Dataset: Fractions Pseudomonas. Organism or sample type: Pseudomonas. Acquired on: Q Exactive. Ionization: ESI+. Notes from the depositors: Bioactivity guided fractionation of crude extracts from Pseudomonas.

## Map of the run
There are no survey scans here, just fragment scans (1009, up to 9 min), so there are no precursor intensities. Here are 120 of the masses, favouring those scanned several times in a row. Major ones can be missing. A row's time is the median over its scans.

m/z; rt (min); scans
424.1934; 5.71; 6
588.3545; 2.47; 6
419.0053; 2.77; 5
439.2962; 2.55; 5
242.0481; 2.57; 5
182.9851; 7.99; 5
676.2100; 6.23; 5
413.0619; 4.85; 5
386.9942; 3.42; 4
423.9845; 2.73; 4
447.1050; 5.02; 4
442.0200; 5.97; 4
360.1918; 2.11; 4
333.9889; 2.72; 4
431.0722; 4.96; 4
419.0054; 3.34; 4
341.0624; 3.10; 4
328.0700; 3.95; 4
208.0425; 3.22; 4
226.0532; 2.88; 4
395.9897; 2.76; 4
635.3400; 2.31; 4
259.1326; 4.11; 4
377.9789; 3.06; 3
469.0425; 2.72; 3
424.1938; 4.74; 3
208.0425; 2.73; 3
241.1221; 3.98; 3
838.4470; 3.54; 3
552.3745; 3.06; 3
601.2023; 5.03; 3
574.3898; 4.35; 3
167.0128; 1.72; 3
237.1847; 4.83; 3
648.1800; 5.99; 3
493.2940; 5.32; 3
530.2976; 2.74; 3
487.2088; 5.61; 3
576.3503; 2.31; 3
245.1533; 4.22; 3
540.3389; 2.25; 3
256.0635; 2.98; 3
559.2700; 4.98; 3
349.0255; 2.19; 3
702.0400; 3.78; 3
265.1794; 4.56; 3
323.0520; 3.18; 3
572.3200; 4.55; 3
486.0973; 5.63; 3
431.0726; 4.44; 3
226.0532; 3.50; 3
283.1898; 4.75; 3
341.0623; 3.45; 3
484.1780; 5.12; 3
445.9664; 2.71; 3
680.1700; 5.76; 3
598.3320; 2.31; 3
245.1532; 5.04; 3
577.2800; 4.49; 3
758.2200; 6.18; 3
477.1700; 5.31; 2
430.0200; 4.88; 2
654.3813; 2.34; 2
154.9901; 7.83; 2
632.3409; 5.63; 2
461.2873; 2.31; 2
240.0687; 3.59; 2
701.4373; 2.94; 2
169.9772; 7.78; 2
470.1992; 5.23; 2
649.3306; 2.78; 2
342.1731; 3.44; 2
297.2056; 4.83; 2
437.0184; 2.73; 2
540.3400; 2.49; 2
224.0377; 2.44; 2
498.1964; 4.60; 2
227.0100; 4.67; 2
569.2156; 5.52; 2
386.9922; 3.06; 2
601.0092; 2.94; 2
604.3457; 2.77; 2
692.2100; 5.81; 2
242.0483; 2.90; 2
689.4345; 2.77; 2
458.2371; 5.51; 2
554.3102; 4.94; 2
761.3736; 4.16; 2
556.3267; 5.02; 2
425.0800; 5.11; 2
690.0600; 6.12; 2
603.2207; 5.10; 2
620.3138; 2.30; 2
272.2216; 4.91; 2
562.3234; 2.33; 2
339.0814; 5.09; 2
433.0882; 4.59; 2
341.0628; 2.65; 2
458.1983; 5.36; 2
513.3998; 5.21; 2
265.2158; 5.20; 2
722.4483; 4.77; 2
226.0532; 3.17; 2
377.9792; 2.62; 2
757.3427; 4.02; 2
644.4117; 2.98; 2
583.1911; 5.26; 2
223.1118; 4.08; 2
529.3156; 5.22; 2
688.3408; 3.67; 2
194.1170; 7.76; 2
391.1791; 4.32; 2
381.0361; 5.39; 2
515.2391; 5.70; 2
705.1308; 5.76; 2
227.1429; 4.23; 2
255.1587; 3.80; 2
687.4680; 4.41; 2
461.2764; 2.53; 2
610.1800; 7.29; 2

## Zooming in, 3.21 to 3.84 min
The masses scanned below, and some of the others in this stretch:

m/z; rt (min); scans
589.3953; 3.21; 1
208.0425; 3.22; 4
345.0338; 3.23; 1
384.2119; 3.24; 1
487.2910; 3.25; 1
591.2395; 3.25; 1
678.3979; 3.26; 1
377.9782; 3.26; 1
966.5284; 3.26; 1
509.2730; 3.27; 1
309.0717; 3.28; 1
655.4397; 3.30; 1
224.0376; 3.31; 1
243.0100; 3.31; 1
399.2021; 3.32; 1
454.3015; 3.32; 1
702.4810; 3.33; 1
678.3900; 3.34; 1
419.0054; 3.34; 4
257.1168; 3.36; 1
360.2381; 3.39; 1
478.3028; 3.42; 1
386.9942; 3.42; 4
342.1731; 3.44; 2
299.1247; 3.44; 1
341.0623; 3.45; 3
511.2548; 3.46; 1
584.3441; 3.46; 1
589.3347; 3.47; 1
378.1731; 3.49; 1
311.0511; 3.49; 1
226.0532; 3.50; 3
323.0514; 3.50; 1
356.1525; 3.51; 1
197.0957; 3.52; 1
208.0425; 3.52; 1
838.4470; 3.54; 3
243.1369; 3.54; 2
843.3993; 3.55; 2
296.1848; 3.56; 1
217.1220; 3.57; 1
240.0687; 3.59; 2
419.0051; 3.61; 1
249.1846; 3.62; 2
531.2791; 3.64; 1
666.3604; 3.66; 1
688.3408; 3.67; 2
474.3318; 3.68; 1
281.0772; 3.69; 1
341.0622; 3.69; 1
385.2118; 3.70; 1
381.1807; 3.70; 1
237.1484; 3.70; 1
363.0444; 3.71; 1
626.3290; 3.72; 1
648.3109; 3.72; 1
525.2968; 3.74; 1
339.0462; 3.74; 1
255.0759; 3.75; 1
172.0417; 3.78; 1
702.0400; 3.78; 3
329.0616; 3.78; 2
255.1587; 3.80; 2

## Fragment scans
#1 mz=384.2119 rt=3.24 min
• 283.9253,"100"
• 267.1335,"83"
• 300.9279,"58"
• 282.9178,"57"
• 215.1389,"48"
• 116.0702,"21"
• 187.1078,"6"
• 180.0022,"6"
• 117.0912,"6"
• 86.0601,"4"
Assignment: By mass alone: 117.0912 C6H13O2+, 116.0702 C5H10NO2+.

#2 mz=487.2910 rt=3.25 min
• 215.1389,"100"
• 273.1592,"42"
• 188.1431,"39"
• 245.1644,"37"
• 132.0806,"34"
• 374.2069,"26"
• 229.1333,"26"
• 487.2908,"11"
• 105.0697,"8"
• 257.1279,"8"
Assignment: Ion C26H39N4O5+, likely [M+H]+ of C26H38N4O5; structure open.
Peak formulas, by exact mass:
- 487.2908 precursor
- 374.2069 C20H28N3O4+
- 273.1592 C16H21N2O2+
- 257.1279 C15H17N2O2+
- 245.1644 C15H21N2O+
- 229.1333 C14H17N2O+
- 215.1389 C10H19N2O3+
- 188.1431 C13H18N+
- 132.0806 C9H10N+
- 105.0697 C8H9+

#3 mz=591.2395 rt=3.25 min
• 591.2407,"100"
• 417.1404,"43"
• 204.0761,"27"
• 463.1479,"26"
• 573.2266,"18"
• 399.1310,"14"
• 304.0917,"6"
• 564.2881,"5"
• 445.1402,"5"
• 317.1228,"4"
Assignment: Mass differences fit H2O to 573.2266.

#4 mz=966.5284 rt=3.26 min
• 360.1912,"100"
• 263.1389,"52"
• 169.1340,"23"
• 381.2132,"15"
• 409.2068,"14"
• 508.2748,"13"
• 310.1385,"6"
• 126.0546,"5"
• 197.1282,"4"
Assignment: Ion C48H72N9O12+, likely [M+H]+ of C48H71N9O12; structure open.
Peak formulas, by exact mass:
- 263.1389 C14H19N2O3+
- 197.1282 C10H17N2O2+
- 169.1340 C9H17N2O+
- 126.0546 C6H8NO2+

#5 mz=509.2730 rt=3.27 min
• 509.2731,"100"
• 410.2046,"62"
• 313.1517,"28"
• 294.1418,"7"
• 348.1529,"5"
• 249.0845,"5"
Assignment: Appears at about the same time as scan 2, and together they fit one molecule, C26H38N4O5, as [M+H]+ there and [M+Na]+ here. The ion is then C26H38N4NaO5+.
Peak formulas, by exact mass:
- 509.2731 precursor
- 410.2046 C21H29N3NaO4+ (C5H9NO lost)
- 348.1529 C15H23N3NaO5+
- 294.1418 C12H21N3NaO4+
- 249.0845 C10H14N2NaO4+

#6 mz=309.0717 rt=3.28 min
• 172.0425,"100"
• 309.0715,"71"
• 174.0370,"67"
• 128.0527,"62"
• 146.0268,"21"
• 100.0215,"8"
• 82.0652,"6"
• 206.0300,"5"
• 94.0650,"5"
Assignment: [M+H]+ of C14H16N2O2S2; best candidate, uncertain: CN1C(C(=O)O)CSC1C1CSC(c2ccccc2)=N1. Class: Carboxylic acids and derivatives.
Peak formulas, by exact mass:
- 309.0715 precursor
- 206.0300 C7H12NO2S2+
- 174.0370 C10H8NS+
- 172.0425 C7H10NO2S+
- 146.0268 C5H8NO2S+
- 128.0527 C6H10NS+
- 100.0215 C4H6NS+
- 94.0650 C6H8N+
- 82.0652 C5H8N+
Chance of each structure for C14H16N2O2S2 [M+H]+:
- 0.60 CN1C(C(=O)O)CSC1C1CSC(c2ccccc2)=N1
- 0.40 none of these

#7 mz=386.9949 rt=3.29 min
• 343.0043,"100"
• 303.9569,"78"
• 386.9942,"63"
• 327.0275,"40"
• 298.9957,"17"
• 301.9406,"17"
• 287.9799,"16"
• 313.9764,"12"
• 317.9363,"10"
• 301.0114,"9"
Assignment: C13H11N2O8S2+ fits the precursor's mass; [M+H]+ of C13H10N2O8S2. Structure not assigned.
Peak formulas, by exact mass:
- 386.9942 precursor
- 343.0043 C12H11N2O6S2+ (CO2 lost)
- 327.0275 C12H11N2O7S+ (COS lost)
- 303.9569 C9H6NO7S2+ (C4H5NO lost)
- 301.0114 C10H9N2O7S+ (C3H2OS lost)
- 298.9957 C10H7N2O7S+ (C3H4OS lost)
- 287.9799 C9H6NO8S+ (C4H5NS lost)

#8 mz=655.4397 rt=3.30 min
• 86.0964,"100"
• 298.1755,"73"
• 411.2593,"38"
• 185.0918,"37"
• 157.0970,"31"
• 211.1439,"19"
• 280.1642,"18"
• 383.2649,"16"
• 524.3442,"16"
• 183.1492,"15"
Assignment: Ion C32H59N6O8+, likely [M+H]+ of C32H58N6O8; structure open.
Peak formulas, by exact mass:
- 524.3442 C26H46N5O6+
- 411.2593 C20H35N4O5+
- 298.1755 C14H24N3O4+
- 211.1439 C11H19N2O2+
- 185.0918 C8H13N2O3+
- 183.1492 C10H19N2O+
- 157.0970 C7H13N2O2+
- 86.0964 C5H12N+

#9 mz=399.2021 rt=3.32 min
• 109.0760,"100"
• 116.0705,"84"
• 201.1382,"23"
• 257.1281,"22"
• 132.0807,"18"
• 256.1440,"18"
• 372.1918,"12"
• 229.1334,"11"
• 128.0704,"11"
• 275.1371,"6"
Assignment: Ion C21H27N4O4+, likely [M+H]+ of C21H26N4O4; structure open. Class: Carboxylic acids and derivatives.
Peak formulas, by exact mass:
- 372.1918 C20H26N3O4+ (HCN lost)
- 257.1281 C15H17N2O2+
- 256.1440 C15H18N3O+
- 229.1334 C14H17N2O+
- 201.1382 C13H17N2+
- 132.0807 C9H10N+
- 128.0704 C6H10NO2+
- 116.0705 C5H10NO2+
- 109.0760 C6H9N2+
Chance of each structure for C21H26N4O4 [M+H]+:
- 0.17 N#CCN1CCCC1C(=O)NC(Cc1ccccc1)C(=O)N1CCCC1C(=O)O (in silico)
- 0.83 none of these

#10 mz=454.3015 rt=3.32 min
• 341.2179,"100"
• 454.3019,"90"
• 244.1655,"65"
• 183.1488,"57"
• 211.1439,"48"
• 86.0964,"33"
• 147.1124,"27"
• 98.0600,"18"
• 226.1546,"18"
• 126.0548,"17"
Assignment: Composition C22H40N5O5+; not identified further. Class: Polypeptides.
Peak formulas, by exact mass:
- 454.3019 precursor
- 341.2179 C16H29N4O4+
- 244.1655 C11H22N3O3+
- 226.1546 C11H20N3O2+
- 211.1439 C11H19N2O2+
- 183.1488 C10H19N2O+
- 147.1124 C6H15N2O2+
- 126.0548 C6H8NO2+
- 98.0600 C5H8NO+
- 86.0964 C5H12N+

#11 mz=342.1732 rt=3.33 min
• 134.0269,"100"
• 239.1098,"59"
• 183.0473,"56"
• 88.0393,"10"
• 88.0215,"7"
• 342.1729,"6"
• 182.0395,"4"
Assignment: Ion C17H28NO4S+, likely [M+H]+ of C17H27NO4S; structure open. Class: Carboxylic acids and derivatives.
Peak formulas, by exact mass:
- 342.1729 precursor
- 239.1098 C13H19O2S+
- 183.0473 C9H11O2S+
- 134.0269 C4H8NO2S+
- 88.0393 C3H6NO2+
- 88.0215 C3H6NS+

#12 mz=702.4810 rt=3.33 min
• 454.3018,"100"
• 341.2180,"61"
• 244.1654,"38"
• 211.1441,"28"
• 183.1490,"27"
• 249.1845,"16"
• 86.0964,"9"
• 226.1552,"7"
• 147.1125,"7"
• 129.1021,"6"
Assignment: By mass alone: 147.1125 C6H15N2O2+, 129.1021 C6H13N2O+, 86.0964 C5H12N+.

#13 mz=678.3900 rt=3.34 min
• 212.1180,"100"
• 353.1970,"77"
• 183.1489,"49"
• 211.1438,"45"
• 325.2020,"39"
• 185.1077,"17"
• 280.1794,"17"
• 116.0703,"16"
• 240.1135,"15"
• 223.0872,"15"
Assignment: By mass alone: 116.0703 C5H10NO2+.

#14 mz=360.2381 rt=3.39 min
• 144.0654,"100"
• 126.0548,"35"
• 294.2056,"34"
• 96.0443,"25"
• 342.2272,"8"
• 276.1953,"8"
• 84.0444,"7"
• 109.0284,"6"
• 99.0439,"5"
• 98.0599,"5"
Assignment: Composition C18H34NO6+; not identified further.
Peak formulas, by exact mass:
- 342.2272 C18H32NO5+ (H2O lost)
- 294.2056 C17H28NO3+
- 276.1953 C17H26NO2+
- 144.0654 C6H10NO3+
- 126.0548 C6H8NO2+
- 109.0284 C6H5O2+
- 99.0439 C5H7O2+
- 98.0599 C5H8NO+
- 96.0443 C5H6NO+
- 84.0444 C4H6NO+

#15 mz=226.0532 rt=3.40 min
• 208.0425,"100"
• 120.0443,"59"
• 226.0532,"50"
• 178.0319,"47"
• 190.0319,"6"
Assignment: Ion C10H12NO3S+, likely [M+H]+ of C10H11NO3S; structure open.
Peak formulas, by exact mass:
- 226.0532 precursor
- 208.0425 C10H10NO2S+ (H2O lost)
- 190.0319 C10H8NOS+ (2 H2O lost)
- 178.0319 C9H8NOS+ (CH4O2 lost)
- 120.0443 C7H6NO+
Chance of each structure for C10H11NO3S [M+H]+:
- 0.05 OCC1N=C(c2ccccc2O)SC1O (in silico)
- 0.04 Oc1ccccc1C1=NC(C(O)O)CS1 (in silico)
- 0.03 OCC1(O)CSC(c2ccccc2O)=N1 (in silico)
- 0.88 none of these

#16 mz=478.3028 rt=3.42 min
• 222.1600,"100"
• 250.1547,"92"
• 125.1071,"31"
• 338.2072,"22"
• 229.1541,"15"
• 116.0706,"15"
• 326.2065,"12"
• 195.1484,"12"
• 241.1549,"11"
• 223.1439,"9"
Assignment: Ion C24H40N5O5+, likely [M+H]+ of C24H39N5O5; structure open. Class: Polypeptides.
Peak formulas, by exact mass:
- 338.2072 C17H28N3O4+
- 326.2065 C16H28N3O4+
- 250.1547 C13H20N3O2+
- 241.1549 C12H21N2O3+
- 229.1541 C11H21N2O3+
- 223.1439 C12H19N2O2+
- 222.1600 C12H20N3O+
- 195.1484 C11H19N2O+
- 125.1071 C7H13N2+
- 116.0706 C5H10NO2+

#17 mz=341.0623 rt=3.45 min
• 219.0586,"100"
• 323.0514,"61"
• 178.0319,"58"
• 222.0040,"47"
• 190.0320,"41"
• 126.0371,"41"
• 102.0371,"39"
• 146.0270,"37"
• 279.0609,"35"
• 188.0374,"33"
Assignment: Ion C14H17N2O4S2+, likely [M+H]+ of C14H16N2O4S2; structure open.
Peak formulas, by exact mass:
- 323.0514 C14H15N2O3S2+ (H2O lost)
- 279.0609 C13H15N2OS2+ (CH2O3 lost)
- 222.0040 C10H8NOS2+
- 219.0586 C11H11N2OS+
- 190.0320 C10H8NOS+
- 188.0374 C7H10NO3S+
- 178.0319 C9H8NOS+
- 146.0270 C5H8NO2S+
- 126.0371 C6H8NS+
- 102.0371 C4H8NS+

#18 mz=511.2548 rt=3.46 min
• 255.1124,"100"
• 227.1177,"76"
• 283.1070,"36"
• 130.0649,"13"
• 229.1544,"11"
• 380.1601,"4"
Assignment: Ion C27H35N4O6+, likely [M+H]+ of C27H34N4O6; structure open.
Peak formulas, by exact mass:
- 380.1601 C21H22N3O4+
- 283.1070 C16H15N2O3+
- 255.1124 C15H15N2O2+
- 229.1544 C11H21N2O3+
- 227.1177 C14H15N2O+
- 130.0649 C9H8N+

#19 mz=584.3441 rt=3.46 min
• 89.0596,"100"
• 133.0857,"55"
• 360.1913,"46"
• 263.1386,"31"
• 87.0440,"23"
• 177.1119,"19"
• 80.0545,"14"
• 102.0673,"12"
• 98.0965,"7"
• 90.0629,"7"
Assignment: By mass alone: 98.0965 C6H12N+, 89.0596 C4H9O2+, 87.0440 C4H7O2+. Commonly read as 89.0596 (polyethylene glycol unit), though other structures fit. Candidate ion formulas, none certain: C27H52N3NaO7P+, score 0.09.

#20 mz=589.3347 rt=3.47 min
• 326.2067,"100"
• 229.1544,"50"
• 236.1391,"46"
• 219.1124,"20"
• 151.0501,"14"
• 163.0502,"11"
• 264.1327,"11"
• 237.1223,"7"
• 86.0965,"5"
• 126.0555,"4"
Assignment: Ion C29H45N6O7+, likely [M+H]+ of C29H44N6O7; structure open.
Peak formulas, by exact mass:
- 326.2067 C16H28N3O4+
- 237.1223 C12H17N2O3+
- 236.1391 C12H18N3O2+
- 229.1544 C11H21N2O3+
- 219.1124 C12H15N2O2+
- 163.0502 C8H7N2O2+
- 151.0501 C7H7N2O2+
- 126.0555 C6H8NO2+
- 86.0965 C5H12N+

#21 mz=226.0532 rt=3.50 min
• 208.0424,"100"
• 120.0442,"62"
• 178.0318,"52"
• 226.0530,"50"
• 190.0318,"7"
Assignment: Ion C10H12NO3S+, likely [M+H]+ of C10H11NO3S; structure open.
Peak formulas, by exact mass:
- 226.0530 precursor
- 208.0424 C10H10NO2S+ (H2O lost)
- 190.0318 C10H8NOS+ (2 H2O lost)
- 178.0318 C9H8NOS+ (CH4O2 lost)
- 120.0442 C7H6NO+
Chance of each structure for C10H11NO3S [M+H]+:
- 0.05 OCC1N=C(c2ccccc2O)SC1O (in silico)
- 0.04 Oc1ccccc1C1=NC(C(O)O)CS1 (in silico)
- 0.03 OCC1(O)CSC(c2ccccc2O)=N1 (in silico)
- 0.88 none of these

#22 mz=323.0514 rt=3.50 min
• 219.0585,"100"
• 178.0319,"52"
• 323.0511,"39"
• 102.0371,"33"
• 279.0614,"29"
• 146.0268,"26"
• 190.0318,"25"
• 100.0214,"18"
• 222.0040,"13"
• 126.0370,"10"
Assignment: Elutes with scan 17, and the two masses fit one molecule, C14H16N2O4S2, as [M+H]+ there and [M+H-H2O]+ here. So this ion is probably C14H15N2O3S2+.
Peak formulas, by exact mass:
- 323.0511 precursor
- 279.0614 C13H15N2OS2+ (CO2 lost)
- 222.0040 C10H8NOS2+
- 219.0585 C11H11N2OS+
- 190.0318 C10H8NOS+
- 178.0319 C9H8NOS+
- 146.0268 C5H8NO2S+
- 126.0370 C6H8NS+
- 102.0371 C4H8NS+
- 100.0214 C4H6NS+

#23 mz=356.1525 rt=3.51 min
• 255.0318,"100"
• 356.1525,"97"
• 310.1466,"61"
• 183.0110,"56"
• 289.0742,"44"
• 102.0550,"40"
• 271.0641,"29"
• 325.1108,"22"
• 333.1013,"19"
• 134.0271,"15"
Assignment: Ion C17H26NO5S+, likely [M+H]+ of C17H25NO5S; structure open. Class: Carboxylic acids and derivatives.
Peak formulas, by exact mass:
- 356.1525 precursor
- 325.1108 C16H21O5S+ (CH5N lost)
- 310.1466 C16H24NO3S+ (CH2O2 lost)
- 271.0641 C12H15O5S+ (C5H11N lost)
- 255.0318 C11H11O5S+
- 183.0110 C8H7O3S+
- 134.0271 C4H8NO2S+
- 102.0550 C4H8NO2+

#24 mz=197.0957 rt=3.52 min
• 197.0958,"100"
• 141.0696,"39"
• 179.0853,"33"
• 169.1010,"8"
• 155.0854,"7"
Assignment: Ion C14H13O+, likely [M+H]+ of C14H12O; structure open.
Peak formulas, by exact mass:
- 197.0958 precursor
- 179.0853 C14H11+ (H2O lost)
- 169.1010 C13H13+ (CO lost)
- 155.0854 C12H11+ (C2H2O lost)
- 141.0696 C11H9+ (C3H4O lost)
Chance of each structure for C14H12O [M+H]+:
- 0.12 1-Keto-1,2,3,4-tetrahydrophenanthrene, O=C1CCCc2c1ccc1ccccc21
- 0.06 2,3-dihydro-1H-phenanthren-4-one, O=C1CCCc2ccc3ccccc3c21
- 0.82 none of these

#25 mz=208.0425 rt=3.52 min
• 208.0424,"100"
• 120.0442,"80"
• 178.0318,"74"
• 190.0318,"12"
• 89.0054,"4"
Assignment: Elutes with scan 15, and together they fit one molecule, C10H11NO3S, as [M+H]+ there and [M+H-H2O]+ here. So this ion is probably C10H10NO2S+.
Peak formulas, by exact mass:
- 208.0424 precursor
- 190.0318 C10H8NOS+ (H2O lost)
- 178.0318 C9H8NOS+ (CH2O lost)
- 120.0442 C7H6NO+ (C3H4OS lost)
- 89.0054 C3H5OS+

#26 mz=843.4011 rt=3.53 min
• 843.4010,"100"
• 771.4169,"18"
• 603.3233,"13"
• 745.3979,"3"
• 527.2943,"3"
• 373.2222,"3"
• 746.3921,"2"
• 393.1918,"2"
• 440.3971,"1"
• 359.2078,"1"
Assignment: Tentative composition C41H56N8NaO10+.
Peak formulas, by exact mass:
- 843.4010 precursor
- 746.3921 C35H54N8O10+•
- 745.3979 C37H54N8NaO7+ (C4H2O3 lost)

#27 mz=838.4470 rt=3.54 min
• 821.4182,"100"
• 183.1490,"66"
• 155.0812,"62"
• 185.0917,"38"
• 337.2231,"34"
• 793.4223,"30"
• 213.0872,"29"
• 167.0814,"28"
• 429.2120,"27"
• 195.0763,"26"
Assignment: Mass differences fit NH3 to 821.4182, CH3NO to 793.4223.

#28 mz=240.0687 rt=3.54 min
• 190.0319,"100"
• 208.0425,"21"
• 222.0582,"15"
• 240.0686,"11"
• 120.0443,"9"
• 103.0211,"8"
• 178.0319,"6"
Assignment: Ion C11H14NO3S+, likely [M+H]+ of C11H13NO3S; structure open.
Peak formulas, by exact mass:
- 240.0686 precursor
- 222.0582 C11H12NO2S+ (H2O lost)
- 208.0425 C10H10NO2S+ (CH4O lost)
- 190.0319 C10H8NOS+
- 178.0319 C9H8NOS+ (C2H6O2 lost)
- 120.0443 C7H6NO+
- 103.0211 C4H7OS+
Chance of each structure for C11H13NO3S [M+H]+:
- 0.09 COC(O)C1CSC(c2ccccc2O)=N1 (in silico)
- 0.04 COCC1(O)CSC(c2ccccc2O)=N1 (in silico)
- 0.03 COC1(CO)CSC(c2ccccc2O)=N1 (in silico)
- 0.03 COC1SC(c2ccccc2O)=NC1CO (in silico)
- 0.81 none of these

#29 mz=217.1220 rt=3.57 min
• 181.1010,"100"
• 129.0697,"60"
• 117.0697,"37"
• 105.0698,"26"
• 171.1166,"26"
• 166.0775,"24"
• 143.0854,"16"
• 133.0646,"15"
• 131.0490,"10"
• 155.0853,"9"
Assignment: Composition C14H17O2+; not identified further.
Peak formulas, by exact mass:
- 181.1010 C14H13+ (2 H2O lost)
- 171.1166 C13H15+ (CH2O2 lost)
- 166.0775 C13H10+•
- 155.0853 C12H11+ (C2H6O2 lost)
- 143.0854 C11H11+ (C3H6O2 lost)
- 133.0646 C9H9O+ (C5H8O lost)
- 131.0490 C9H7O+ (C5H10O lost)
- 129.0697 C10H9+ (C4H8O2 lost)
- 117.0697 C9H9+
- 105.0698 C8H9+

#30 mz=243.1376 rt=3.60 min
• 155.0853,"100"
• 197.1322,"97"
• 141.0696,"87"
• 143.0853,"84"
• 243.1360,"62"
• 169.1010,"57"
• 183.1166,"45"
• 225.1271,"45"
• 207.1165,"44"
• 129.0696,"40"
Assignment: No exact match. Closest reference: Dehydrocostus lactone, C=C1C(=O)OC2C1CCC(=C)C1CCC(=C)C12 ([M+H]+ 231.1380), shifted by +12.0000 (+C). 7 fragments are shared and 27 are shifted. Formula C16H18O2, [M+H]+. The formula is firmer than the structure.
Peak formulas, by exact mass:
- 243.1360 precursor
- 225.1271 C16H17O+ (H2O lost)
- 207.1165 C16H15+ (2 H2O lost)
- 197.1322 C15H17+ (CH2O2 lost)
- 183.1166 C14H15+ (C2H4O2 lost)
- 169.1010 C13H13+ (C3H6O2 lost)
- 155.0853 C12H11+ (C4H8O2 lost)
- 143.0853 C11H11+
- 141.0696 C11H9+
- 129.0696 C10H9+

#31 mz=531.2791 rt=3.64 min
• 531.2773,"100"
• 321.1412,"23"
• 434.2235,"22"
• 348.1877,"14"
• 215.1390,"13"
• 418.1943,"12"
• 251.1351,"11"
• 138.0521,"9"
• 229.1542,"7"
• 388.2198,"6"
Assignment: Ion C25H40N4NaO7+, likely [M+Na]+ of C25H40N4O7; structure open.
Peak formulas, by exact mass:
- 531.2773 precursor
- 418.1943 C19H29N3NaO6+
- 388.2198 C19H31N3NaO4+
- 348.1877 C16H27N3NaO4+
- 229.1542 C11H21N2O3+
- 215.1390 C10H19N2O3+
- 138.0521 C5H9NNaO2+

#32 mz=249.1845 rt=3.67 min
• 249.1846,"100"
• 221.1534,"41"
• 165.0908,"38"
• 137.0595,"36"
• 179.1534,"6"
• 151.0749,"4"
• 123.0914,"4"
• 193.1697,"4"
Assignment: Composition C16H25O2+; not identified further.
Peak formulas, by exact mass:
- 249.1846 precursor
- 221.1534 C14H21O2+ (C2H4 lost)
- 165.0908 C10H13O2+ (C6H12 lost)
- 151.0749 C9H11O2+ (C7H14 lost)
- 137.0595 C8H9O2+
Chance of each structure for C16H24O2 [M+H]+:
- 0.23 2-hexyl-6-methoxy-4-prop-2-enylphenol, C=CCc1cc(CCCCCC)c(O)c(OC)c1
- 0.04 3-hexyl-2-methoxy-4-prop-2-enylphenol, C=CCc1ccc(O)c(OC)c1CCCCCC
- 0.73 none of these

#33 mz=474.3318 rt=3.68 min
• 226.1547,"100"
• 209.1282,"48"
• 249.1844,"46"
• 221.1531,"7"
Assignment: Candidate ion formulas, none certain: C27H44N3O4+, score 0.28.

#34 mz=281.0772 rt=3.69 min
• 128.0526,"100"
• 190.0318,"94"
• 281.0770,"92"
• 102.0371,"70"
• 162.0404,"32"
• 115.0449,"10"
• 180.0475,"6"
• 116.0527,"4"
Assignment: [M+H]+ of C13H16N2OS2; best candidate, uncertain: CN1CCSC1C1CSC(c2ccccc2O)=N1.
Peak formulas, by exact mass:
- 281.0770 precursor
- 190.0318 C10H8NOS+ (C3H9NS lost)
- 180.0475 C9H10NOS+
- 162.0404 C6H12NS2+
- 128.0526 C6H10NS+
- 116.0527 C5H10NS+
- 102.0371 C4H8NS+
Chance of each structure for C13H16N2OS2 [M+H]+:
- 0.67 CN1CCSC1C1CSC(c2ccccc2O)=N1
- 0.33 none of these

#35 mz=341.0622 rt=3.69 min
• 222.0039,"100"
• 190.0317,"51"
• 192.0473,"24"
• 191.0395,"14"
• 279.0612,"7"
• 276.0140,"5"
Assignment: Ion C14H17N2O4S2+, likely [M+H]+ of C14H16N2O4S2; structure open. Class: Carboxylic acids and derivatives.
Peak formulas, by exact mass:
- 279.0612 C13H15N2OS2+ (CH2O3 lost)
- 276.0140 C13H10NO2S2+
- 222.0039 C10H8NOS2+
- 192.0473 C10H10NOS+
- 191.0395 C10H9NOS+•
- 190.0317 C10H8NOS+

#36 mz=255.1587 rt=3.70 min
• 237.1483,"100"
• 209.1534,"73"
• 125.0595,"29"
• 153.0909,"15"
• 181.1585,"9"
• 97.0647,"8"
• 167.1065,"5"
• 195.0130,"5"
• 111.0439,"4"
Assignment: Ion C14H23O4+, likely [M+H]+ of C14H22O4; structure open.
Peak formulas, by exact mass:
- 237.1483 C14H21O3+ (H2O lost)
- 209.1534 C13H21O2+ (CH2O2 lost)
- 181.1585 C12H21O+ (C2H2O3 lost)
- 167.1065 C10H15O2+ (C4H8O2 lost)
- 153.0909 C9H13O2+
- 125.0595 C7H9O2+
- 111.0439 C6H7O2+
- 97.0647 C6H9O+

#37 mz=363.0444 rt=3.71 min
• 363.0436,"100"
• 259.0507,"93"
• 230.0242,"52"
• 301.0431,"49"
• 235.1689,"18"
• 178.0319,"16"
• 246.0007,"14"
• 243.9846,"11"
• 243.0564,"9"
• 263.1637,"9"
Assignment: Elutes with scan 35, and the two masses fit one molecule, C14H16N2O4S2, as [M+H]+ there and [M+Na]+ here. The ion is then C14H16N2NaO4S2+.
Peak formulas, by exact mass:
- 363.0436 precursor
- 301.0431 C13H14N2NaOS2+ (CH2O3 lost)
- 259.0507 C11H12N2NaO2S+
- 246.0007 C10H9NNaOS2+
- 243.9846 C9H8O4S2+•
- 243.0564 C11H12N2NaOS+
- 230.0242 C10H9NNaO2S+
- 178.0319 C9H8NOS+

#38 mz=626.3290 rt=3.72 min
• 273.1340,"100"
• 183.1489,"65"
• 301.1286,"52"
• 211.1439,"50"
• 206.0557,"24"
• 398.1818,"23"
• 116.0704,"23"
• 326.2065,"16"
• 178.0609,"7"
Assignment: Ion C31H44N7O7+, likely [M+H]+ of C31H43N7O7; structure open.
Peak formulas, by exact mass:
- 398.1818 C20H24N5O4+
- 326.2065 C16H28N3O4+
- 211.1439 C11H19N2O2+
- 206.0557 C9H8N3O3+
- 183.1489 C10H19N2O+
- 178.0609 C8H8N3O2+
- 116.0704 C5H10NO2+

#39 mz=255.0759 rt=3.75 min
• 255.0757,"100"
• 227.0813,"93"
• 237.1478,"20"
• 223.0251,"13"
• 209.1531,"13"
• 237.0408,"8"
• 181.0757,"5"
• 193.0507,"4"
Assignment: Tentative composition C14H11N2O3+.
Peak formulas, by exact mass:
- 255.0757 precursor
- 227.0813 C13H11N2O2+ (CO lost)
- 181.0757 C12H9N2+ (C2H2O3 lost)

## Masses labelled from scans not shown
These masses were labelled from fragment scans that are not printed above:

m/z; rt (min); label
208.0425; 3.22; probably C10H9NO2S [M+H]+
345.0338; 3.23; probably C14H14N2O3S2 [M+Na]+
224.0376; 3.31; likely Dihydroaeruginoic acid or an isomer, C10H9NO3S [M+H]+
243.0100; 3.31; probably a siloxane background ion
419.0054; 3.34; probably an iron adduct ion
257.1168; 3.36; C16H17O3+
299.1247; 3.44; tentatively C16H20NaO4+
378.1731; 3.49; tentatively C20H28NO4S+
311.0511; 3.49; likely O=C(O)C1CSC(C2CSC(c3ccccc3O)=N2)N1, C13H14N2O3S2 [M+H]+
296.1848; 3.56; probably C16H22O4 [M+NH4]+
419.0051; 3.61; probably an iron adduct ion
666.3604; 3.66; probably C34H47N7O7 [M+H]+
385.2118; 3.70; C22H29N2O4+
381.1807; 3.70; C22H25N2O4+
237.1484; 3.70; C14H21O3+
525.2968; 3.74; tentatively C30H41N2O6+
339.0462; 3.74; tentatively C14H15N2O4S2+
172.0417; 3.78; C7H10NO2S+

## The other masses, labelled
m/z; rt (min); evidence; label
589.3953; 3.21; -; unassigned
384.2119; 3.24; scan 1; unassigned
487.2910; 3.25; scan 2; probably C26H38N4O5 [M+H]+
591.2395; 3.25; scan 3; unassigned
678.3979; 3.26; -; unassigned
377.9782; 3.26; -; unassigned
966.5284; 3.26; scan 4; probably C48H71N9O12 [M+H]+
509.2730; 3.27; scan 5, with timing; probably [M+Na]+ of the molecule that gives 487.2910 (C26H38N4O5)
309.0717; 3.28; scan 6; tentatively CN1C(C(=O)O)CSC1C1CSC(c2ccccc2)=N1, C14H16N2O2S2 [M+H]+
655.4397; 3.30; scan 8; probably C32H58N6O8 [M+H]+
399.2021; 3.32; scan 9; probably C21H26N4O4 [M+H]+
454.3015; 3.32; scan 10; C22H40N5O5+
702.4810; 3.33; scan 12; unassigned
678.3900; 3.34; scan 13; unassigned
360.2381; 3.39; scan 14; C18H34NO6+
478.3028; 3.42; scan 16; probably C24H39N5O5 [M+H]+
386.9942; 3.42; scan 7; probably C13H10N2O8S2 [M+H]+
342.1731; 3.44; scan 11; probably C17H27NO4S [M+H]+
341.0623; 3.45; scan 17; probably C14H16N2O4S2 [M+H]+
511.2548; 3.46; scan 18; probably C27H34N4O6 [M+H]+
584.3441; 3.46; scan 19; unassigned
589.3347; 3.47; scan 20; probably C29H44N6O7 [M+H]+
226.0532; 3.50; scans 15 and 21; probably C10H11NO3S [M+H]+
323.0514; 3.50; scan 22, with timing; probably [M+H-H2O]+ of the molecule that gives 341.0623 (C14H16N2O4S2)
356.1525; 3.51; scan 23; probably C17H25NO5S [M+H]+
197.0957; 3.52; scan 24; probably C14H12O [M+H]+
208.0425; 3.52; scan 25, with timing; probably [M+H-H2O]+ of the molecule that gives 226.0532 (C10H11NO3S)
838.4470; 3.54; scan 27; unassigned
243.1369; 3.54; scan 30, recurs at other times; probably C16H18O2 [M+H]+ (perhaps background, or a peak's tail)
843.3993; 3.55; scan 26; tentatively C41H56N8NaO10+
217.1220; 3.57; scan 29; C14H17O2+
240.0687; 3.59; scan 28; probably C11H13NO3S [M+H]+
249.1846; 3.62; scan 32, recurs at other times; C16H25O2+ (perhaps background, or a peak's tail)
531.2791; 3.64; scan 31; probably C25H40N4O7 [M+Na]+
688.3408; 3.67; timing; probably [M+Na]+ of the molecule that gives 666.3604 (C34H47N7O7)
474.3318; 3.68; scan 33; unassigned
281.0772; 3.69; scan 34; tentatively CN1CCSC1C1CSC(c2ccccc2O)=N1, C13H16N2OS2 [M+H]+
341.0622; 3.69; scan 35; probably C14H16N2O4S2 [M+H]+
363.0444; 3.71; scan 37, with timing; probably [M+Na]+ of the molecule that gives 341.0622 (C14H16N2O4S2)
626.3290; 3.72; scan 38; probably C31H43N7O7 [M+H]+
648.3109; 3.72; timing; probably [M+Na]+ of the molecule that gives 626.3290 (C31H43N7O7)
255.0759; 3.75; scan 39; tentatively C14H11N2O3+
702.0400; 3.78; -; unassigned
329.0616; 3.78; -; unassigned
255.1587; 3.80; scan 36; probably C14H22O4 [M+H]+

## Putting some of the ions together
- At 3.25 min, 2 masses probably come from one molecule, C26H38N4O5: 487.2910 [M+H]+ and 509.2730 [M+Na]+.
- At 3.45 min, 2 masses probably come from one molecule, C14H16N2O4S2: 341.0623 [M+H]+ and 323.0514 [M+H-H2O]+.
- At 3.50 min, 2 masses probably come from one molecule, C10H11NO3S: 226.0532 [M+H]+ and 208.0425 [M+H-H2O]+.
- At 3.66 min, 2 masses probably come from one molecule, C34H47N7O7: 666.3604 [M+H]+ and 688.3408 [M+Na]+.
- At 3.69 min, 2 masses probably come from one molecule, C14H16N2O4S2: 341.0622 [M+H]+ and 363.0444 [M+Na]+.
- At 3.72 min, 2 masses probably come from one molecule, C31H43N7O7: 626.3290 [M+H]+ and 648.3109 [M+Na]+.